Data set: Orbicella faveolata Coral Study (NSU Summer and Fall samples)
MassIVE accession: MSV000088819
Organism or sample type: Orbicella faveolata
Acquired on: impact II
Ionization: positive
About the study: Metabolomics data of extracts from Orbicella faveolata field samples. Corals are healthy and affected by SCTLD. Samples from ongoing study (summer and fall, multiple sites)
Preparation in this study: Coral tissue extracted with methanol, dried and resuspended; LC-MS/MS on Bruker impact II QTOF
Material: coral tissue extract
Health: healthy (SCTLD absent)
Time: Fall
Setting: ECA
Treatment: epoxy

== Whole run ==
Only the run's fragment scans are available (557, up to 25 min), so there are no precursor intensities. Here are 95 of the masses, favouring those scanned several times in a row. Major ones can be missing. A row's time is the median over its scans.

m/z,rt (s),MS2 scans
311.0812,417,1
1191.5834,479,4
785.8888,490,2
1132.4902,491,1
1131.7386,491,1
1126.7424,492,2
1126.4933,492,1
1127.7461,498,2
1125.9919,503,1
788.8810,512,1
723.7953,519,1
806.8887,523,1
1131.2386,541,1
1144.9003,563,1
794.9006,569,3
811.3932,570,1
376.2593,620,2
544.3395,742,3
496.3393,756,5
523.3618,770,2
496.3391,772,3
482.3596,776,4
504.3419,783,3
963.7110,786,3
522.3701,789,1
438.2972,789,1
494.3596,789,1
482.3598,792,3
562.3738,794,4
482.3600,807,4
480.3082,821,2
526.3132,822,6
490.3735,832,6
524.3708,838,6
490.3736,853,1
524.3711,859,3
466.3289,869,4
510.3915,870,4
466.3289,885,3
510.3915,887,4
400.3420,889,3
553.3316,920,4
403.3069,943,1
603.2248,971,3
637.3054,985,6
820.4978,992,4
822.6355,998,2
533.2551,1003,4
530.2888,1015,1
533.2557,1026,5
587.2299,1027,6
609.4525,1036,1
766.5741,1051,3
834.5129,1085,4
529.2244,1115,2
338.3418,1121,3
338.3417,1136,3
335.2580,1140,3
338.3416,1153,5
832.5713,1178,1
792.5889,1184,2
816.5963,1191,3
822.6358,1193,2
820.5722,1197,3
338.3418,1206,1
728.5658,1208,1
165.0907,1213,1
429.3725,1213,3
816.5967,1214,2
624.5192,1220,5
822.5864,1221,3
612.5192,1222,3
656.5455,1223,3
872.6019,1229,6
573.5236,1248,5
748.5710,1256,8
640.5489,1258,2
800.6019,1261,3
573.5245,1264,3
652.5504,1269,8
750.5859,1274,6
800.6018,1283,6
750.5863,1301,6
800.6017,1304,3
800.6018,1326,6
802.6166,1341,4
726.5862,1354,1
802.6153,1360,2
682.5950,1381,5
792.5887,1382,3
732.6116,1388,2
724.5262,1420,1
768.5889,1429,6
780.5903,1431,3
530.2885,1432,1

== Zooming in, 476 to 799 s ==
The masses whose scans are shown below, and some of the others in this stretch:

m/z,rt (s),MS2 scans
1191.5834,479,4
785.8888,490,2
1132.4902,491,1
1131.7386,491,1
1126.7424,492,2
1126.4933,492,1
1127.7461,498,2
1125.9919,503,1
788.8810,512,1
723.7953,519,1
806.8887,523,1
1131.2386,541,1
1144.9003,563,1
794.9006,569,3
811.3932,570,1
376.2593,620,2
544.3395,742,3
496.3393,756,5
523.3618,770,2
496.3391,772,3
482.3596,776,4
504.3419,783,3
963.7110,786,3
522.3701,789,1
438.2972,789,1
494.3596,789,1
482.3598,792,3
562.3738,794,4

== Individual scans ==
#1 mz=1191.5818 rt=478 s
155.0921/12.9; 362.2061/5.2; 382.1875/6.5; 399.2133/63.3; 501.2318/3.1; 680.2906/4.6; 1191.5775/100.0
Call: Best ion formula, uncertain: C60H79N12O14+.
Peak formulas, by exact mass: 155.0921 C6H11N4O+; 1191.5775 C60H79N12O14+ precursor

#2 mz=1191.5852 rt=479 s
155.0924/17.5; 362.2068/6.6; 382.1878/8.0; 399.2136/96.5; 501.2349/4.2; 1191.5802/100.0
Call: Best ion formula, uncertain: C60H79N12O14+.
Peak formulas, by exact mass: 155.0924 C6H11N4O+; 1191.5802 C60H79N12O14+ precursor

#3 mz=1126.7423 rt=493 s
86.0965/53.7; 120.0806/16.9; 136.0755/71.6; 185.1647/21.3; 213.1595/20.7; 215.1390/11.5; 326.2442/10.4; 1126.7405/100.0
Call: Low-mass fragments fit 120.0806 C8H10N+, 86.0965 C5H12N+. Commonly read as 120.0806 (phenylalanine immonium), 86.0965 (leucine or isoleucine immonium), though other structures fit.

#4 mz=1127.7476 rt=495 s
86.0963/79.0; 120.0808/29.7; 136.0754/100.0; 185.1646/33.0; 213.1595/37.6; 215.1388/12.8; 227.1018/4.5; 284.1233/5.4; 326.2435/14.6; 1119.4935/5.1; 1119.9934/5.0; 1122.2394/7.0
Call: Low-mass fragments fit 120.0808 C8H10N+, 86.0963 C5H12N+. Commonly read as 120.0808 (phenylalanine immonium), 86.0963 (leucine or isoleucine immonium), though other structures fit.

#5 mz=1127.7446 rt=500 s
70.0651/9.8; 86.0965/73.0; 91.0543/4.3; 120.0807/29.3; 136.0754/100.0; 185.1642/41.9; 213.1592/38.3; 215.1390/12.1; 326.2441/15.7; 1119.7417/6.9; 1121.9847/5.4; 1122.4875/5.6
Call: Low-mass fragments fit 120.0807 C8H10N+, 86.0965 C5H12N+, 70.0651 C4H8N+. Commonly read as 120.0807 (phenylalanine immonium), 86.0965 (leucine or isoleucine immonium), though other structures fit.

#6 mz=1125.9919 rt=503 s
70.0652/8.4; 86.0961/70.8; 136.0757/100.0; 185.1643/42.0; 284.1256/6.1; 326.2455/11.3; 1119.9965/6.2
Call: Low-mass fragments fit 86.0961 C5H12N+, 70.0652 C4H8N+. Commonly read as 86.0961 (leucine or isoleucine immonium), though other structures fit.

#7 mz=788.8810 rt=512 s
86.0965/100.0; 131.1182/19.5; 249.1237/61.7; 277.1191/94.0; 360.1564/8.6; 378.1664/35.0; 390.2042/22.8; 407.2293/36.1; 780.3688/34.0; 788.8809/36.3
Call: Low-mass fragments fit 131.1182 C6H15N2O+, 86.0965 C5H12N+. Commonly read as 86.0965 (leucine or isoleucine immonium), though other structures fit.

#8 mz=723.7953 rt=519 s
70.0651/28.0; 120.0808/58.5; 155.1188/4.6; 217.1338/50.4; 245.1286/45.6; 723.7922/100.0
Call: Low-mass fragments fit 155.1188 C8H15N2O+, 120.0808 C8H10N+, 70.0651 C4H8N+. Commonly read as 120.0808 (phenylalanine immonium), 70.0651 (proline immonium), though other structures fit.

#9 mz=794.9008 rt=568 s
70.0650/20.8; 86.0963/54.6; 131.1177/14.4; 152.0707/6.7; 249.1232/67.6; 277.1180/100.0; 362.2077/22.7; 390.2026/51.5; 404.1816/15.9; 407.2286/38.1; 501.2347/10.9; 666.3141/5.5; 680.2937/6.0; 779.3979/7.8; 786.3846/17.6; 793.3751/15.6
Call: Low-mass fragments fit 152.0707 C8H10NO2+, 86.0963 C5H12N+, 70.0650 C4H8N+. Commonly read as 86.0963 (leucine or isoleucine immonium), 70.0650 (proline immonium), though other structures fit.

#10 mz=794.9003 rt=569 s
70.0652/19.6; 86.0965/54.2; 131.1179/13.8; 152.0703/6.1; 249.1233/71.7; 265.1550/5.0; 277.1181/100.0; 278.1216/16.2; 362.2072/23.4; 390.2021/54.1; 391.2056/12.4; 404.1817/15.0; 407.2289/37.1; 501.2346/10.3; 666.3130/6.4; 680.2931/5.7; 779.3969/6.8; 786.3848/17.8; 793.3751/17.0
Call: Low-mass fragments fit 86.0965 C5H12N+, 70.0652 C4H8N+. Commonly read as 70.0652 (proline immonium), though other structures fit.

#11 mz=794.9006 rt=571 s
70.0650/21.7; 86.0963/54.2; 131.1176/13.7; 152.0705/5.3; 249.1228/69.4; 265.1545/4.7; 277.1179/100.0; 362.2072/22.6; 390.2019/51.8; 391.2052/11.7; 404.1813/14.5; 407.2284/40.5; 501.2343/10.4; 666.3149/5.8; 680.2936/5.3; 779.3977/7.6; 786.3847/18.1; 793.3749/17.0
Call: Low-mass fragments fit 86.0963 C5H12N+, 70.0650 C4H8N+. Commonly read as 86.0963 (leucine or isoleucine immonium), 70.0650 (proline immonium), though other structures fit.

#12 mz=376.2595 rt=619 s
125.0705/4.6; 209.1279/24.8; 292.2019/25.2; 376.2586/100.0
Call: [M+H]+ of C21H33N3O3; best candidate, uncertain: CC(C)(C)C(=O)Nc1cc(NC(=O)C(C)(C)C)cc(NC(=O)C(C)(C)C)c1.
Chance of each structure for C21H33N3O3 [M+H]+: CC(C)(C)C(=O)Nc1cc(NC(=O)C(C)(C)C)cc(NC(=O)C(C)(C)C)c1, p=53%; N-[3,5-bis(3-methylbutanoylamino)phenyl]-3-methylbutanamide, CC(C)CC(=O)Nc1cc(NC(=O)CC(C)C)cc(NC(=O)CC(C)C)c1, p=12%; not listed, p=35%
Peak formulas, by exact mass: 125.0705 C6H9N2O+; 209.1279 C11H17N2O2+; 292.2019 C16H26N3O2+ loss of C5H8O; 376.2586 C21H34N3O3+ precursor

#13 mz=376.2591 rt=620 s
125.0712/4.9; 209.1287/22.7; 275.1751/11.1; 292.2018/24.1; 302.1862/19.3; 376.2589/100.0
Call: [M+H]+ of C21H33N3O3, probably CC(C)(C)C(=O)Nc1cc(NC(=O)C(C)(C)C)cc(NC(=O)C(C)(C)C)c1. Likely class: Benzene and substituted derivatives.
Chance of each structure for C21H33N3O3 [M+H]+: CC(C)(C)C(=O)Nc1cc(NC(=O)C(C)(C)C)cc(NC(=O)C(C)(C)C)c1, p=71%; not listed, p=29%
Peak formulas, by exact mass: 125.0712 C6H9N2O+; 209.1287 C11H17N2O2+; 275.1751 C16H23N2O2+; 292.2018 C16H26N3O2+ loss of C5H8O; 302.1862 C17H24N3O2+ loss of C4H10O; 376.2589 C21H34N3O3+ precursor

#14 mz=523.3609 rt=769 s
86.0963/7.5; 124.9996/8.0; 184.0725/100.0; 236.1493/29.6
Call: Best ion formula, uncertain: C26H53NO7P+. The selected precursor is its M+1 isotope peak.

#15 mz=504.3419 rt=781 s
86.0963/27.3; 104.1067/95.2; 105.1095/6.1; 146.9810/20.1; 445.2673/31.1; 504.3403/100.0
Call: A weak lead: LPC O-16:0, C24H52NO6P, [M+Na]+.
Peak formulas, by exact mass: 86.0963 C5H12N+; 104.1067 C5H14NO+; 146.9810 C2H5NaO4P+; 445.2673 C21H43NaO6P+ loss of C3H9N; 504.3403 C24H52NNaO6P+ precursor

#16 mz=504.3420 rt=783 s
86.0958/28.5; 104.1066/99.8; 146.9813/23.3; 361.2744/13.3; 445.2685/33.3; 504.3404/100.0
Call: A weak lead: LPC O-16:0, C24H52NO6P, [M+Na]+.
Peak formulas, by exact mass: 86.0958 C5H12N+; 104.1066 C5H14NO+; 146.9813 C2H5NaO4P+; 361.2744 C23H37O3+; 445.2685 C21H43NaO6P+ loss of C3H9N; 504.3404 C24H52NNaO6P+ precursor

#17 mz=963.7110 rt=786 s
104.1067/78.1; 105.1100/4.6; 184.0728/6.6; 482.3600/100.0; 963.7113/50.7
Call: Appears at about the same time as scan 15, and the two masses fit one molecule, C24H52NO6P, as [M+Na]+ there and [2M+H]+ here. That would make the ion C48H105N2O12P2+.
Peak formulas, by exact mass: 104.1067 C5H14NO+; 963.7113 C48H105N2O12P2+ precursor

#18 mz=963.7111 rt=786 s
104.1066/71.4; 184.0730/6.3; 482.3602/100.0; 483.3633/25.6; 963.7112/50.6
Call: Appears at about the same time as scan 15, and together they fit one molecule, C24H52NO6P, as [M+Na]+ there and [2M+H]+ here. So this ion is probably C48H105N2O12P2+.
Peak formulas, by exact mass: 104.1066 C5H14NO+; 963.7112 C48H105N2O12P2+ precursor

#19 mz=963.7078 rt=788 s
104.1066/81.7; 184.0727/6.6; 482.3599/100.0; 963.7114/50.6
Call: Elutes with scan 15, and together they fit one molecule, C24H52NO6P, as [M+Na]+ there and [2M+H]+ here. That would make the ion C48H105N2O12P2+.
Peak formulas, by exact mass: 104.1066 C5H14NO+; 963.7114 C48H105N2O12P2+ precursor

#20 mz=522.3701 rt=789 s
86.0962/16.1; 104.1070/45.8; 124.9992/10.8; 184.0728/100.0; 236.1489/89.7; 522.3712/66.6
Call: Low-mass fragments fit 104.1070 C5H14NO+, 86.0962 C5H12N+. Commonly read as 104.1070 (choline), though other structures fit.

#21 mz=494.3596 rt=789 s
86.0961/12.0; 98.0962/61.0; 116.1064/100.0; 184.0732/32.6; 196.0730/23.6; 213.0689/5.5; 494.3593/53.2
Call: Best ion formula, uncertain: C25H53NO6P+. Likely class: Glycerophospholipids.
Peak formulas, by exact mass: 86.0961 C5H12N+; 98.0962 C6H12N+; 116.1064 C6H14NO+; 196.0730 C6H15NO4P+; 494.3593 C25H53NO6P+ precursor

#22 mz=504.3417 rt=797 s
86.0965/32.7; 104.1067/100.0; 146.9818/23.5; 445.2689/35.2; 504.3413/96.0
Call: A weak lead: LPC O-16:0, C24H52NO6P, [M+Na]+.
Peak formulas, by exact mass: 86.0965 C5H12N+; 104.1067 C5H14NO+; 146.9818 C2H5NaO4P+; 445.2689 C21H43NaO6P+ loss of C3H9N; 504.3413 C24H52NNaO6P+ precursor

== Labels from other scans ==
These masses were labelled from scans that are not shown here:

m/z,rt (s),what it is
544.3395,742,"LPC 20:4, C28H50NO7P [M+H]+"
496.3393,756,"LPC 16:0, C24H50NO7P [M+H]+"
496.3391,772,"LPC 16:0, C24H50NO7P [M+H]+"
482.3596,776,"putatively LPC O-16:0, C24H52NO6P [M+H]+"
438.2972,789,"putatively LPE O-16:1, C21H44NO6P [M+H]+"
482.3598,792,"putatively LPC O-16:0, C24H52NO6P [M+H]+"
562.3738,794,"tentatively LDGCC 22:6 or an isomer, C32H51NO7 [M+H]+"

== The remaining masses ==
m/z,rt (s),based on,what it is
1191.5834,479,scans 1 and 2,tentatively C60H79N12O14+
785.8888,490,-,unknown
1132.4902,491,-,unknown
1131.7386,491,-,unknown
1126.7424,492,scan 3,unknown
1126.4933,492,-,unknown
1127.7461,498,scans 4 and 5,unknown
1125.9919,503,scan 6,unknown
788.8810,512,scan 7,unknown
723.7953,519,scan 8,unknown
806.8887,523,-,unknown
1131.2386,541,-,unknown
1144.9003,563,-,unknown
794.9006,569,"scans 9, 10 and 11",unknown
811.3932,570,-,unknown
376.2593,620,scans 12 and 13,"likely CC(C)(C)C(=O)Nc1cc(NC(=O)C(C)(C)C)cc(NC(=O)C(C)(C)C)c1, C21H33N3O3 [M+H]+, usually a lab contaminant"
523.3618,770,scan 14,perhaps an isotope peak of C26H53NO7P+
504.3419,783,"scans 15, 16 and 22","tentatively LPC O-16:0, C24H52NO6P [M+Na]+"
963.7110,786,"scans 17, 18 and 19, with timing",probably [2M+H]+ of the molecule that gives 504.3419 (tentatively LPC O-16:0)
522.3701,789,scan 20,unknown
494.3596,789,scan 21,tentatively C25H53NO6P+

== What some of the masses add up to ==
- At 783 s, 2 masses probably come from one molecule, tentatively LPC O-16:0 (C24H52NO6P): 504.3419 [M+Na]+ and 963.7110 [2M+H]+.